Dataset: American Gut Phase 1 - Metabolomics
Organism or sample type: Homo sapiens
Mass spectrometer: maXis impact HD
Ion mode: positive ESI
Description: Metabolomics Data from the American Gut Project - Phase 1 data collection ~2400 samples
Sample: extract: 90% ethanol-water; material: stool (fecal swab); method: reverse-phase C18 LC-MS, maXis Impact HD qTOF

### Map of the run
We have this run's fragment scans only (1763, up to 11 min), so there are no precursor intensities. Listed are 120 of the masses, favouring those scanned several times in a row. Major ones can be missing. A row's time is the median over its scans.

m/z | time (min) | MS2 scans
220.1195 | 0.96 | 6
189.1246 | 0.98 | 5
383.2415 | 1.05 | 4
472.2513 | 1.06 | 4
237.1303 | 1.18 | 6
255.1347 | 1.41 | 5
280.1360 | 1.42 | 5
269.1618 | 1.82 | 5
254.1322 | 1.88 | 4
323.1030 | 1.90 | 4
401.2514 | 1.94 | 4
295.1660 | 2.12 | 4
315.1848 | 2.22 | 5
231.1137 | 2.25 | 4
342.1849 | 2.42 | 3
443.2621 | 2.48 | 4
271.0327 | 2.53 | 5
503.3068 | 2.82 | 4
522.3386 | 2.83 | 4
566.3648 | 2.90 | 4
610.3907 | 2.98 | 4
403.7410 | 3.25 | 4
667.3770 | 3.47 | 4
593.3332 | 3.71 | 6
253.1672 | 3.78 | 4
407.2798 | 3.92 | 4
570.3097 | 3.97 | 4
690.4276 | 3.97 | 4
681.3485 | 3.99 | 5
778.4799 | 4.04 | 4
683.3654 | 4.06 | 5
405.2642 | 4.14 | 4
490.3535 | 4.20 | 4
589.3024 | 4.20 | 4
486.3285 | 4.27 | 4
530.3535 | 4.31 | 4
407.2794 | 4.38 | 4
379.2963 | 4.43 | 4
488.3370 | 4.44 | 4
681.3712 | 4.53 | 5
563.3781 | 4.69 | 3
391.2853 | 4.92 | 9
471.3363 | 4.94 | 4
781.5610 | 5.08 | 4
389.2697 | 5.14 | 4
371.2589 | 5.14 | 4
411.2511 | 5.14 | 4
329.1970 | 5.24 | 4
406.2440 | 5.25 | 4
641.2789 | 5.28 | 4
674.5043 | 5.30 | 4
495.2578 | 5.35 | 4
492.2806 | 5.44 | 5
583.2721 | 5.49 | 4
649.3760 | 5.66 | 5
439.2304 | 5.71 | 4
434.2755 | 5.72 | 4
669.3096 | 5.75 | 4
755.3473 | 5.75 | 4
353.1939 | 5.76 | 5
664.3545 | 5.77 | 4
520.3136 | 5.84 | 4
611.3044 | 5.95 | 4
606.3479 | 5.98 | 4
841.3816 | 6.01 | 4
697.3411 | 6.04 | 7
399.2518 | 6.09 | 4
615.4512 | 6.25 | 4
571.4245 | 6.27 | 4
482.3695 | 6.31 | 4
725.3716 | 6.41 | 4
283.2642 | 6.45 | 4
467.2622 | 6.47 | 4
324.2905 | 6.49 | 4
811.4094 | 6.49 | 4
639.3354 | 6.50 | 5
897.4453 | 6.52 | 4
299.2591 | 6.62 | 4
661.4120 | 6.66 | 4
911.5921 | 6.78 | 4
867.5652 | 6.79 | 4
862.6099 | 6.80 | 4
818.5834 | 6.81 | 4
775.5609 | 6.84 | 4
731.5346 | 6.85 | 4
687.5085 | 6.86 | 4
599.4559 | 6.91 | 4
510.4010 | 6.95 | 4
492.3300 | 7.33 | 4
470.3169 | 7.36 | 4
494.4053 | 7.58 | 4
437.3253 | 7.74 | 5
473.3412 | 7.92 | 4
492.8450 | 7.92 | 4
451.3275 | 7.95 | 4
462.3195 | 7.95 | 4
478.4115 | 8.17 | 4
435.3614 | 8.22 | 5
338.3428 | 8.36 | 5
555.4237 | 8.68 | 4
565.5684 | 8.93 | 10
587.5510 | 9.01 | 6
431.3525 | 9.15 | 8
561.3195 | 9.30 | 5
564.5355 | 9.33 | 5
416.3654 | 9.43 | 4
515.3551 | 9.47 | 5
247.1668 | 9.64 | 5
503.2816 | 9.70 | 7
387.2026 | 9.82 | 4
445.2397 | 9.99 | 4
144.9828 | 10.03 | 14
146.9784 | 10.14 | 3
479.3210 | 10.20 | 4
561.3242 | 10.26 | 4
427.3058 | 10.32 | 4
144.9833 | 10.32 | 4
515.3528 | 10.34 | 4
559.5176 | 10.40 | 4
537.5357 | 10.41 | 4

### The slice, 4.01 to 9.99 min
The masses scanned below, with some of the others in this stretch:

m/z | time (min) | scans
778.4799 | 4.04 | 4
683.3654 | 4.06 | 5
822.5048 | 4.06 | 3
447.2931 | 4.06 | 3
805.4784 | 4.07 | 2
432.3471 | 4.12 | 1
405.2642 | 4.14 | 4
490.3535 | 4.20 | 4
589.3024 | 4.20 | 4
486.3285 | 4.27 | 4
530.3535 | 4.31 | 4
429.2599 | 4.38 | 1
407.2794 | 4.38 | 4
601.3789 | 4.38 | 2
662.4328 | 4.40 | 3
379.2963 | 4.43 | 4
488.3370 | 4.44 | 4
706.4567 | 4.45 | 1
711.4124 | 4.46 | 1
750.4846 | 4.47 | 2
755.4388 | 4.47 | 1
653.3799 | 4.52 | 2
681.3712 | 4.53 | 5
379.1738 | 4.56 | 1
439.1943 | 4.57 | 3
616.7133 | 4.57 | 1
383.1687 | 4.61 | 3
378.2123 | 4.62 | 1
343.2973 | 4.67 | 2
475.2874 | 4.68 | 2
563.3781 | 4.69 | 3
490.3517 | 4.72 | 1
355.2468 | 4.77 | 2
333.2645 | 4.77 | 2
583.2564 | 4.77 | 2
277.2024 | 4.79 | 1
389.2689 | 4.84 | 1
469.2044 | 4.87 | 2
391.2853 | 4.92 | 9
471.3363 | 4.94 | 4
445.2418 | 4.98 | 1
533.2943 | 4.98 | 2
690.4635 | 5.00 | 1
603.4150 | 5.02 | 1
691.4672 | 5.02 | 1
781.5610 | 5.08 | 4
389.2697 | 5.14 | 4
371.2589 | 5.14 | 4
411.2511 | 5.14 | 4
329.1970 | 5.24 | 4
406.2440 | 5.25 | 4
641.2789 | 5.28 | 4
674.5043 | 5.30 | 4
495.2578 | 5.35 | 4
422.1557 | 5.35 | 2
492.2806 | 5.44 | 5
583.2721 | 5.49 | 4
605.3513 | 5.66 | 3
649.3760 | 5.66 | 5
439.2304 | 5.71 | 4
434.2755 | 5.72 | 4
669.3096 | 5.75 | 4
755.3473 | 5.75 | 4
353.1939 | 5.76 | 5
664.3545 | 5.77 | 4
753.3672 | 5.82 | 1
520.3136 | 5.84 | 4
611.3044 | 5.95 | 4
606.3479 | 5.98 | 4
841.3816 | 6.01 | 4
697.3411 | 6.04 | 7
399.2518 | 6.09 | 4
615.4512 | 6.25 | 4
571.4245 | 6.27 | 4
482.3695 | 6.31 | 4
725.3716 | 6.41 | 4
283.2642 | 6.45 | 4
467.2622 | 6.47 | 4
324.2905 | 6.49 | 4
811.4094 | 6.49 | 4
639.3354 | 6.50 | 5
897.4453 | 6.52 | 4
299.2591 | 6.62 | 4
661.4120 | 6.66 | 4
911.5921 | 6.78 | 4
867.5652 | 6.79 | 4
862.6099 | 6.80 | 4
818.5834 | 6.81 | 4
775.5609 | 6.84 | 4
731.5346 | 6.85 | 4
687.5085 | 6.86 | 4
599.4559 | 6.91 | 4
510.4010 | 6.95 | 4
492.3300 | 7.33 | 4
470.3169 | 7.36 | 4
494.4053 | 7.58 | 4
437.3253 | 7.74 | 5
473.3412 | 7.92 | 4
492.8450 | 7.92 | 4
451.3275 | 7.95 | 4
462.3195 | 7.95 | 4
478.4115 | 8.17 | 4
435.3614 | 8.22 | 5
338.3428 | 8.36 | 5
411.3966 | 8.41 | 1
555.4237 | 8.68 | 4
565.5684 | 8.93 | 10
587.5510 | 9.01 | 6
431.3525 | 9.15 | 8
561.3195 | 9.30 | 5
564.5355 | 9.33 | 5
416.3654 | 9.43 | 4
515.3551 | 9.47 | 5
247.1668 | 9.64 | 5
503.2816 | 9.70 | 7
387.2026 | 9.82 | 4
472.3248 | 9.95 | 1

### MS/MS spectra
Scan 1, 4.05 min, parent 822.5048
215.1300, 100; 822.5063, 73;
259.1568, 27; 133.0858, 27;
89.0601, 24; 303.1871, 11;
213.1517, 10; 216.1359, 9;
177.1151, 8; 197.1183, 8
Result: Ion formula C37H76NO18+; adduct and structure open. A better scan would help confirm this.
Annotated peaks: m/z 822.5063 C37H76NO18+ precursor; m/z 259.1568 C16H21NO2+•; m/z 215.1300 C14H17NO+•; m/z 89.0601 C4H9O2+

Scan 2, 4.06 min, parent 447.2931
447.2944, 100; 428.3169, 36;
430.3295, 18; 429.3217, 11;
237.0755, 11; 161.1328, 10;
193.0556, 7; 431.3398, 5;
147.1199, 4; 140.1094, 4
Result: Best ion formula, uncertain: C21H44NaO8+. Another ion of the same compound would help confirm this.

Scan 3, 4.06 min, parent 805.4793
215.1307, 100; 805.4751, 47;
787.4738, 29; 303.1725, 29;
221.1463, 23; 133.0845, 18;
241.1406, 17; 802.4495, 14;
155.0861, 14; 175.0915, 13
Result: Best ion formula, uncertain: C37H73O18+. A better scan would help confirm this. Some main peaks are unassigned, so the spectrum may be mixed.

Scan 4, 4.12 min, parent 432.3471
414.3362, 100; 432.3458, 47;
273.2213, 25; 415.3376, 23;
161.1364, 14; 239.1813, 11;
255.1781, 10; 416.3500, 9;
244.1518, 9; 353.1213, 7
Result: Ion formula C27H46NO3+; adduct and structure open.
Annotated peaks: m/z 432.3458 C27H46NO3+ precursor; m/z 414.3362 C27H44NO2+ (loss of H2O); m/z 273.2213 C19H29O+

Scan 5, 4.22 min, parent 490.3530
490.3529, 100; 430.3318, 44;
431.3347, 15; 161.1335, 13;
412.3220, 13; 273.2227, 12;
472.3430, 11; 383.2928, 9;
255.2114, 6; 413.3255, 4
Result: Ion C29H48NO5+, likely [M+H]+ of C29H47NO5; structure open. Likely class: Steroids and steroid derivatives.
Annotated peaks: m/z 490.3529 C29H48NO5+ precursor; m/z 472.3430 C29H46NO4+ (loss of H2O); m/z 430.3318 C27H44NO3+ (loss of C2H4O2); m/z 412.3220 C27H42NO2+ (loss of C2H6O3); m/z 383.2928 C26H39O2+; m/z 255.2114 C19H27+
Possible structures for C29H47NO5 [M+H]+ (probability): CC(=O)OC1CC(CO)CNC12OC1CC3C4CCC5CC(O)CCC5(C)C4CCC3(C)C1C2C (in silico) 0.15; CC(=O)OC1CCC2(C)C(CCC3C2CCC2(C)C3CC3OC4(NCC(CO)CC4O)C(C)C32)C1 (in silico) 0.03; none of these 0.82

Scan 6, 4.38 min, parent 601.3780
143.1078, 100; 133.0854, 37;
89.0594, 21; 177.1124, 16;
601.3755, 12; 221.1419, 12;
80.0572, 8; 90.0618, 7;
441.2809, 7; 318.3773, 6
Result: Best ion formula, uncertain: C28H57O13+. A better scan would help confirm this.

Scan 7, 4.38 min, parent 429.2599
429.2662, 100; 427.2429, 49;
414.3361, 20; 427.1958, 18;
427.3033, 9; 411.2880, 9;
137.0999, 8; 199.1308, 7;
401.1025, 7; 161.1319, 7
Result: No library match. No formula scored well. Fragments with one fitting formula: 161.1319 C12H17+.

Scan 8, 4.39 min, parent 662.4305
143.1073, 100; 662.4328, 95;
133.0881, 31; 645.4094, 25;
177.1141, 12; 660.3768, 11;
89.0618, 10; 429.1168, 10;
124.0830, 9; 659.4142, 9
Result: Best ion formula, uncertain: C30H64NO14+.
Annotated peaks: m/z 662.4328 C30H64NO14+ precursor; m/z 177.1141 C11H15NO+•; m/z 143.1073 C8H15O2+

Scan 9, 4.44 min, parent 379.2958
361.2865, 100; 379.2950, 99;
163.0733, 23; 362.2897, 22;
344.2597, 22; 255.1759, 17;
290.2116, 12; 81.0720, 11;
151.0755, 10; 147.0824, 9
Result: Ion C22H39N2O3+, likely [M+H]+ of C22H38N2O3; structure open. A better scan would help confirm this.
Annotated peaks: m/z 379.2950 C22H39N2O3+ precursor; m/z 361.2865 C22H37N2O2+ (loss of H2O); m/z 344.2597 C22H34NO2+ (loss of H2O + NH3); m/z 290.2116 C18H28NO2+ (loss of C4H11NO); m/z 151.0755 C9H11O2+

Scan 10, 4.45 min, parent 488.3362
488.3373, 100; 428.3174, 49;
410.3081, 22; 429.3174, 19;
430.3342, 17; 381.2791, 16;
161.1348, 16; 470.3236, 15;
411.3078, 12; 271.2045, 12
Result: Ion C29H46NO5+, likely [M+H]+ of C29H45NO5; structure open. Likely class: Steroids and steroid derivatives.
Annotated peaks: m/z 488.3373 C29H46NO5+ precursor; m/z 470.3236 C29H44NO4+ (loss of H2O); m/z 428.3174 C27H42NO3+ (loss of C2H4O2); m/z 411.3078 C24H43O5+ (loss of C5H3N); m/z 381.2791 C26H37O2+; m/z 271.2045 C19H27O+

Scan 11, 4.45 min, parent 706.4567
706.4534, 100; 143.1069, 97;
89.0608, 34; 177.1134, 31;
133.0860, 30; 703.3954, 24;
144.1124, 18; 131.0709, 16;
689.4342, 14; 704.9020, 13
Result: Best ion formula, uncertain: C32H68NO15+. A better scan would help confirm this.
Annotated peaks: m/z 706.4534 C32H68NO15+ precursor; m/z 689.4342 C32H65O15+ (loss of NH3); m/z 177.1134 C11H15NO+•; m/z 143.1069 C8H15O2+; m/z 131.0709 C6H11O3+

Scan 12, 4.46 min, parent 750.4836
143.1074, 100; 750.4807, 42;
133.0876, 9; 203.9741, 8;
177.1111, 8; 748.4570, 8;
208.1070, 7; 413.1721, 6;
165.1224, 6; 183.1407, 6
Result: Best ion formula, uncertain: C34H72NO16+. A better scan would help confirm this.

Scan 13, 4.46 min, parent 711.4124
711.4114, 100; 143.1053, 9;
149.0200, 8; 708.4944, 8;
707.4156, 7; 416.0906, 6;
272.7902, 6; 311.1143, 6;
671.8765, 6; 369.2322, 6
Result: Best ion formula, uncertain: C32H64NaO15+. Another ion of the same compound would help confirm this.

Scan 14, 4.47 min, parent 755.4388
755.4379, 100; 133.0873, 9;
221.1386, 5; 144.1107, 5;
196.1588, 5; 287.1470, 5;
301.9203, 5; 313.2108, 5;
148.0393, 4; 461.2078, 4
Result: Best ion formula, uncertain: C34H68NaO16+. Another ion of the same compound would help confirm this.

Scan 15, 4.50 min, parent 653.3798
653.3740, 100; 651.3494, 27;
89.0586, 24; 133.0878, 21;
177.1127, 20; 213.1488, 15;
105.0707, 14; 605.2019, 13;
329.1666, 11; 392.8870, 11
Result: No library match. No formula scored well. Fragments with one fitting formula: 89.0586 C4H9O2+.

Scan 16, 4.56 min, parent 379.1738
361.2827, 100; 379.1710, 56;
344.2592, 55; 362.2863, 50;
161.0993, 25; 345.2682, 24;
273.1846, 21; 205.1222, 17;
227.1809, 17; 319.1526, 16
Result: Best ion formula, uncertain: C20H27O7+. A better scan would help confirm this.

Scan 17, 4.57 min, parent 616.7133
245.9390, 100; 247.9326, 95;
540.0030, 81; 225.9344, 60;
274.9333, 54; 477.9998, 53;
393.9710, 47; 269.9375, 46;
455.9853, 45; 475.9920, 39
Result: Reads as inorganic or metal-containing ion. A better scan would help confirm this.

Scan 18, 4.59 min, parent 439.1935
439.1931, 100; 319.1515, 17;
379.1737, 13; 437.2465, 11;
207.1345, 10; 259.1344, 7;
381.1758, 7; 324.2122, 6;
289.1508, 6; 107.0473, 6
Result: Ion formula C20H32NaO9+; adduct and structure open. A better scan would help confirm this.

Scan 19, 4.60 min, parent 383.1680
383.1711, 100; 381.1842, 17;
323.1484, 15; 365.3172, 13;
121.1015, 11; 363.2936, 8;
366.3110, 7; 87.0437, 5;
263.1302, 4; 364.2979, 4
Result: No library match. No formula scored well. Fragments with one fitting formula: 121.1015 C9H13+, 87.0437 C4H7O2+.

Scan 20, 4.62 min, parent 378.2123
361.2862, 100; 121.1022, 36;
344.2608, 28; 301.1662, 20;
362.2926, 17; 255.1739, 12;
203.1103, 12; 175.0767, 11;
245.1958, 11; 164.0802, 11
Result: Best ion formula, uncertain: C17H32NO8+. A better scan would help confirm this. Some main peaks are unassigned, so the spectrum may be mixed.

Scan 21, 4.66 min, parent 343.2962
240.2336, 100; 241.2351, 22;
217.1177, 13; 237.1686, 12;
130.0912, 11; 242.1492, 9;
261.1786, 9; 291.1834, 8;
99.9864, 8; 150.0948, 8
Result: Best ion formula, uncertain: C19H39N2O3+.

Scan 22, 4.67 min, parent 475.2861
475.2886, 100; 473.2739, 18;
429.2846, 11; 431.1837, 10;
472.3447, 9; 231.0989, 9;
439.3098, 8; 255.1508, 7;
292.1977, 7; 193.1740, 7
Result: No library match. No formula scored well. Neutral losses: HCl to 439.3098.

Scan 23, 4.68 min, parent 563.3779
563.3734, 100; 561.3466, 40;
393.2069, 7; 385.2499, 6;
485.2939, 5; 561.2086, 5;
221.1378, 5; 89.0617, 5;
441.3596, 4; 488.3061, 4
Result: Ion formula C27H56NaO10+; adduct and structure open. Another ion of the same compound would help confirm this.

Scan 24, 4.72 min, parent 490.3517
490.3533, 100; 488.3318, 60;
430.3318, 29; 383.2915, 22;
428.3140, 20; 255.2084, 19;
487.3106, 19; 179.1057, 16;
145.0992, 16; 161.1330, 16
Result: Best ion formula, uncertain: C29H48NO5+.

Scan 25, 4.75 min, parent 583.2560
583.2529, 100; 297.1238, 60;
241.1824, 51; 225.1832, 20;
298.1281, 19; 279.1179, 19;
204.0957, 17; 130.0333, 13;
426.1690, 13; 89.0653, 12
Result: Ion C33H35N4O6+, likely [M+H]+ of C33H34N4O6; structure open. A better scan would help confirm this.
Annotated peaks: m/z 583.2529 C33H35N4O6+ precursor; m/z 426.1690 C27H24NO4+; m/z 297.1238 C17H17N2O3+; m/z 279.1179 C22H15+; m/z 241.1824 C17H23N+•

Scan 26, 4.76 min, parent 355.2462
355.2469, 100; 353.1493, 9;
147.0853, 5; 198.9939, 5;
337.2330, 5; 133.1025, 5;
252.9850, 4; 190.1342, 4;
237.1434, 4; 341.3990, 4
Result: Best ion formula, uncertain: C18H36NaO5+. Another ion of the same compound would help confirm this.

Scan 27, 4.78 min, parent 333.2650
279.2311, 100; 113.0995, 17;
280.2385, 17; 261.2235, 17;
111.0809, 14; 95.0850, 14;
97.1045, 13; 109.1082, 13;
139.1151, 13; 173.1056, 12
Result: Ion C18H37O5+, likely [M+H]+ of C18H36O5; structure open. A better scan would help confirm this.
Annotated peaks: m/z 279.2311 C18H31O2+ (loss of 3 H2O); m/z 111.0809 C7H11O+; m/z 95.0850 C7H11+

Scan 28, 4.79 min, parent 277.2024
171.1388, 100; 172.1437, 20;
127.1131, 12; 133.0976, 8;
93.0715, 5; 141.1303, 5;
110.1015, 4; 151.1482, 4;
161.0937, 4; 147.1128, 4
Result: Best ion formula, uncertain: C14H29O5+. A better scan would help confirm this.

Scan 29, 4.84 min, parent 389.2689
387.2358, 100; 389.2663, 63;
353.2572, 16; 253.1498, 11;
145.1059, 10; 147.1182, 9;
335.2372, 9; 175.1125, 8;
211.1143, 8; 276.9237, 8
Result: Best ion formula, uncertain: C24H37O4+. Some main peaks are unassigned, so the spectrum may be mixed.

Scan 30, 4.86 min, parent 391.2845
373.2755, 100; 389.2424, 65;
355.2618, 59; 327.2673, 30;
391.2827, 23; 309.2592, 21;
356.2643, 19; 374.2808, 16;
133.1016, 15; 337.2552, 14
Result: Ion formula C24H39O4+; adduct and structure open. A better scan would help confirm this.

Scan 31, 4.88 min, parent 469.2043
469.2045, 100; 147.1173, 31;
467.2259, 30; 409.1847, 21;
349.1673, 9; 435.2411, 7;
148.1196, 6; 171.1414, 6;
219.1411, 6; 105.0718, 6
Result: Best ion formula, uncertain: C21H34NaO10+. A better scan would help confirm this.

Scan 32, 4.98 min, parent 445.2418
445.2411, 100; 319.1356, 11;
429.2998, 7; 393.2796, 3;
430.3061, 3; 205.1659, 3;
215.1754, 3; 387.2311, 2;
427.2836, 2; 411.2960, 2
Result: Best ion formula, uncertain: C20H38NaO9+. A better scan would help confirm this.

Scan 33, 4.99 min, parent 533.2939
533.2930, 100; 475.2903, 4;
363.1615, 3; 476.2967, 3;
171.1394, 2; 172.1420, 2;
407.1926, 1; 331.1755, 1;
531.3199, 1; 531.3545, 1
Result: Best ion formula, uncertain: C24H46NaO11+.

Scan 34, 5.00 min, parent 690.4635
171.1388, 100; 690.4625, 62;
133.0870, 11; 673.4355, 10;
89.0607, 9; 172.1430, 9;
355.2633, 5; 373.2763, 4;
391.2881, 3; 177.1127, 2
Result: Ion formula C32H68NO14+; adduct and structure open. A better scan would help confirm this.

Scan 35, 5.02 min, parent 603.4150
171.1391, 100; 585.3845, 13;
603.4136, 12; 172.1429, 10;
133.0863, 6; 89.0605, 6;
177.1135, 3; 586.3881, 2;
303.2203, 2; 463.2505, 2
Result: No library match. No formula scored well. Fragments with one fitting formula: 89.0605 C4H9O2+.

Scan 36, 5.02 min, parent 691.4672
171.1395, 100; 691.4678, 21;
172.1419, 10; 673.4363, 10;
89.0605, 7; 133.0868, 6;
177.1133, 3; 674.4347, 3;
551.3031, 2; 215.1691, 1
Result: Best ion formula, uncertain: C32H68NO14+. What was isolated is the M+1 isotope of that ion.

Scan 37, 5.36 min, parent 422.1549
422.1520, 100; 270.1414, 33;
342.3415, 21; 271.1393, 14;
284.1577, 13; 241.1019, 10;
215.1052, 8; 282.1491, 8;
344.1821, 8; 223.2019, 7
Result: Best ion formula, uncertain: C20H25FN3O4S+. A better scan would help confirm this.

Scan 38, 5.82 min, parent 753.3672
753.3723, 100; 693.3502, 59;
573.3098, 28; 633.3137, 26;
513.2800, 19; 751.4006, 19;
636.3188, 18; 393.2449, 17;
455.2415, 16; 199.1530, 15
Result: Formula C41H46F2N8O4 ([M+H]+), rings plus double bonds: 22. No structure assigned.
Annotated peaks: m/z 753.3723 C41H47F2N8O4+ precursor; m/z 693.3502 C40H46FN6O4+ (loss of CHFN2)

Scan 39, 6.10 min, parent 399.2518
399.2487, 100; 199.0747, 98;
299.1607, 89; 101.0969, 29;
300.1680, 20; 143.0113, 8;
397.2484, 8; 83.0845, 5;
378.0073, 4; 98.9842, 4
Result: [M+H]+ of C18H39O7P. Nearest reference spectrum Tri(butoxyethyl)phosphate, CCCCOCCOP(=O)(OCCOCCCC)OCCOCCCC; the fit is partial, so an isomer is as likely.
Annotated peaks: m/z 399.2487 C18H40O7P+ precursor; m/z 299.1607 C12H28O6P+; m/z 101.0969 C6H13O+; m/z 98.9842 H4O4P+; m/z 83.0845 C6H11+

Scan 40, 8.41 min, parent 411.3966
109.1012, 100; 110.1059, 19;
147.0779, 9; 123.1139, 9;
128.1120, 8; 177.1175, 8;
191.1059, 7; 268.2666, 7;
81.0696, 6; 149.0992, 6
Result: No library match. Formula candidates: C25H51N2O2+, score 0.09. Fragments with one fitting formula: 109.1012 C8H13+, 81.0696 C6H9+.

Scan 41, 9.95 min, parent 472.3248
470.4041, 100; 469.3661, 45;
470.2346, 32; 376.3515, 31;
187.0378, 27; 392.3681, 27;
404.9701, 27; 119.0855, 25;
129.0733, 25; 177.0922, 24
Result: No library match. No formula scored well. Neutral losses: SO3 to 392.3681. Fragments with one fitting formula: 119.0855 C9H11+.

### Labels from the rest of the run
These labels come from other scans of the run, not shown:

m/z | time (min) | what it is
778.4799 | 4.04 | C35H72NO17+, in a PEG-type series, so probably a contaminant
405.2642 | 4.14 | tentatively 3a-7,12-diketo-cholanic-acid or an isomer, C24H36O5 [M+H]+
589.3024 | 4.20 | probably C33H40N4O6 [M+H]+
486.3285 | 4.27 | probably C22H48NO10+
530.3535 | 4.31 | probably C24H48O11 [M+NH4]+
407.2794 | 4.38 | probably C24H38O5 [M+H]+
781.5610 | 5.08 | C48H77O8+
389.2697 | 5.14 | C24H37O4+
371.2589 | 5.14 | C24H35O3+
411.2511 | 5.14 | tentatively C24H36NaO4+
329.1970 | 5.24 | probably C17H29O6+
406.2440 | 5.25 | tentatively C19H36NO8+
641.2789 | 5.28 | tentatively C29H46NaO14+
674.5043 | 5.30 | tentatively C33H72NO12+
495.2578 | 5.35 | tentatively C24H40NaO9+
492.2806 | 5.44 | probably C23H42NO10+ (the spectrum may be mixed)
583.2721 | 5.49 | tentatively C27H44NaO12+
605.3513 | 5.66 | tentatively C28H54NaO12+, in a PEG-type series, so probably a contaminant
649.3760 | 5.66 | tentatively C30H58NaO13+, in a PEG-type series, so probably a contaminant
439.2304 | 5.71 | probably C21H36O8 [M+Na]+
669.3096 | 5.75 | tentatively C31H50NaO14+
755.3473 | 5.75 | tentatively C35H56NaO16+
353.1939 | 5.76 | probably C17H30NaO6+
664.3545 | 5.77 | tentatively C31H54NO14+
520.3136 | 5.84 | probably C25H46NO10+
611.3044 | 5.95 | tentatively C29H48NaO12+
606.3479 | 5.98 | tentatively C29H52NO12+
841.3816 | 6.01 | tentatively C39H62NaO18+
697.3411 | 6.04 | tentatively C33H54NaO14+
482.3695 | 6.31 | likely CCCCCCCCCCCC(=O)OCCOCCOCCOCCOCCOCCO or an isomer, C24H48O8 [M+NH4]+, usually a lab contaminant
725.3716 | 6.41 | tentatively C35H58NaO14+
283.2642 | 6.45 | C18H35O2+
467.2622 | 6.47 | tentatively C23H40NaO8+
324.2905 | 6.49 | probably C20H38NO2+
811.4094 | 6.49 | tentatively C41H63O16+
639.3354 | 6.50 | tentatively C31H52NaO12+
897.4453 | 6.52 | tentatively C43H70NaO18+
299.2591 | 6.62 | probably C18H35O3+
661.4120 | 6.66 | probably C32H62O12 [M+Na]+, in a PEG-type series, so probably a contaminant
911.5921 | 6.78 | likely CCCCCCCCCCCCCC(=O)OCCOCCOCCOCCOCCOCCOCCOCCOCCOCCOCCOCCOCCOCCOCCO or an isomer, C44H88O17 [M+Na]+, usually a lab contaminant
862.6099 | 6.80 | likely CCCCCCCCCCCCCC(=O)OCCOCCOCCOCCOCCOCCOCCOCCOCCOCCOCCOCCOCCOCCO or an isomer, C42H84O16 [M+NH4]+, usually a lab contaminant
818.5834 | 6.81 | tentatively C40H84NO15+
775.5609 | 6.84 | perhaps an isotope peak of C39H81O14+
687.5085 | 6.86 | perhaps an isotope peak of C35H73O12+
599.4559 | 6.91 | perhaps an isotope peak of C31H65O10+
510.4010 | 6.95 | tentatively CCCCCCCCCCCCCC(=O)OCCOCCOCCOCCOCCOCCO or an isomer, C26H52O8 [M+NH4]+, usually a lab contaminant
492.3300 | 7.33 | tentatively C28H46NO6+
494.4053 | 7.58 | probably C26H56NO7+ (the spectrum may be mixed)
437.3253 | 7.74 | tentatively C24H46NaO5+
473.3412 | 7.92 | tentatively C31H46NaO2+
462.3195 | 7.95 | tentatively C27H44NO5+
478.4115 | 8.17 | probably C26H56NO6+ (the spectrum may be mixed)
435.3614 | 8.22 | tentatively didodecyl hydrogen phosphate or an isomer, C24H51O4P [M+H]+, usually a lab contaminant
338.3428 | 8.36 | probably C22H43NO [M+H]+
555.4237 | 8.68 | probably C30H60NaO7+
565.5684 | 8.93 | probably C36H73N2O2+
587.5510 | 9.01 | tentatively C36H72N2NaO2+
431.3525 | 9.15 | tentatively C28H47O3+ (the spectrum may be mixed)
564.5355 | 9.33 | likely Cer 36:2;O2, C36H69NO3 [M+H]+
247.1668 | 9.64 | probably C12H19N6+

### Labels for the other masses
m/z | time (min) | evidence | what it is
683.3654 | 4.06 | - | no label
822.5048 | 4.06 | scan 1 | probably C37H76NO18+, in a PEG-type series, so probably a contaminant
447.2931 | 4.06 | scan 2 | tentatively C21H44NaO8+
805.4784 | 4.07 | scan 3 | tentatively C37H73O18+ (the spectrum may be mixed), in a PEG-type series, so probably a contaminant
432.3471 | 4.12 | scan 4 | C27H46NO3+
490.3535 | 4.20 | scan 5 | probably C29H47NO5 [M+H]+
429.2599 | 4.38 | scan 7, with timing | probably [M+Na]+ of the molecule that gives 407.2794 (C24H38O5)
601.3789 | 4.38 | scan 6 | tentatively C28H57O13+
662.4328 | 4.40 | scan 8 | tentatively C30H64NO14+
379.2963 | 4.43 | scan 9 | probably C22H38N2O3 [M+H]+
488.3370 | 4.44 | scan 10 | probably C29H45NO5 [M+H]+
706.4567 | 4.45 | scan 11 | tentatively C32H68NO15+
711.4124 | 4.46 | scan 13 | tentatively C32H64NaO15+
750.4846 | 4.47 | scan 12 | tentatively C34H72NO16+
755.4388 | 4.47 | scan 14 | tentatively C34H68NaO16+
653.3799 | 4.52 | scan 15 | no label
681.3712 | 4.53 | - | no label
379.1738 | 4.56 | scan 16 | tentatively C20H27O7+
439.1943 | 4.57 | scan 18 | probably C20H32NaO9+
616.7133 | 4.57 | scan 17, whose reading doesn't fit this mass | no label
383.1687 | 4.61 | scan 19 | no label
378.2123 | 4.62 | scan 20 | tentatively C17H32NO8+ (the spectrum may be mixed)
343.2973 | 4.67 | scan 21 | tentatively C19H39N2O3+
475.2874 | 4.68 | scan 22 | no label
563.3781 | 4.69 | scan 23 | probably C27H56NaO10+
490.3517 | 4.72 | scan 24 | tentatively C29H48NO5+
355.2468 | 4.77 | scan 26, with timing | probably [M+Na]+ of the molecule that gives 333.2645 (C18H36O5)
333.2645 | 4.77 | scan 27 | probably C18H36O5 [M+H]+
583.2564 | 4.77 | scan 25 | probably C33H34N4O6 [M+H]+
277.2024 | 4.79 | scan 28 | tentatively C14H29O5+
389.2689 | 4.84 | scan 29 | tentatively C24H37O4+ (the spectrum may be mixed)
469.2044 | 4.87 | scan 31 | tentatively C21H34NaO10+
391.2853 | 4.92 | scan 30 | probably C24H39O4+
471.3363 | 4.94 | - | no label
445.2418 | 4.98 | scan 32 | tentatively C20H38NaO9+
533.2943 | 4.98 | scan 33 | tentatively C24H46NaO11+
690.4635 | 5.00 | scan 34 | probably C32H68NO14+
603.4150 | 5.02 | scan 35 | no label
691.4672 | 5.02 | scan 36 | perhaps an isotope peak of C32H68NO14+
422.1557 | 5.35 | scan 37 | tentatively C20H25FN3O4S+
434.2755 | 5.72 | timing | probably [M+NH4]+ of the molecule that gives 439.2304 (C21H36O8)
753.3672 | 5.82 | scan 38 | probably C41H46F2N8O4 [M+H]+
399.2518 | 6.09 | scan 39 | tentatively Tri(butoxyethyl)phosphate or an isomer, C18H39O7P [M+H]+, usually a lab contaminant
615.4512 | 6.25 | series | likely a PEG-type polymer or detergent, one of a series 44.026 Da apart in neutral mass
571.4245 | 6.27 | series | likely a PEG-type polymer or detergent, one of a series 44.026 Da apart in neutral mass
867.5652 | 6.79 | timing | probably [M+Na]+ of the molecule that gives 862.6099 (C42H84O16), usually a lab contaminant
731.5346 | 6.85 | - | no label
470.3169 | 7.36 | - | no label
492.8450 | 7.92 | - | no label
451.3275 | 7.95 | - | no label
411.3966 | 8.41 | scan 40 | no label
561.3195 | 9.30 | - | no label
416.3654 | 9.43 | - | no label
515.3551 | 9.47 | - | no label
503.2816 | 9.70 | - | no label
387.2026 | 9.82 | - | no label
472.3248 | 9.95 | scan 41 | no label

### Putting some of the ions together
- At 4.38 min, 2 masses probably come from one molecule, C24H38O5: 407.2794 [M+H]+ and 429.2599 [M+Na]+.
- At 4.77 min, 2 masses probably come from one molecule, C18H36O5: 333.2645 [M+H]+ and 355.2468 [M+Na]+.
- At 5.71 min, 2 masses probably come from one molecule, C21H36O8: 439.2304 [M+Na]+ and 434.2755 [M+NH4]+.
- At 6.80 min, 2 masses probably come from one molecule, likely CCCCCCCCCCCCCC(=O)OCCOCCOCCOCCOCCOCCOCCOCCOCCOCCOCCOCCOCCOCCO or an isomer (C42H84O16), usually a lab contaminant: 862.6099 [M+NH4]+ and 867.5652 [M+Na]+.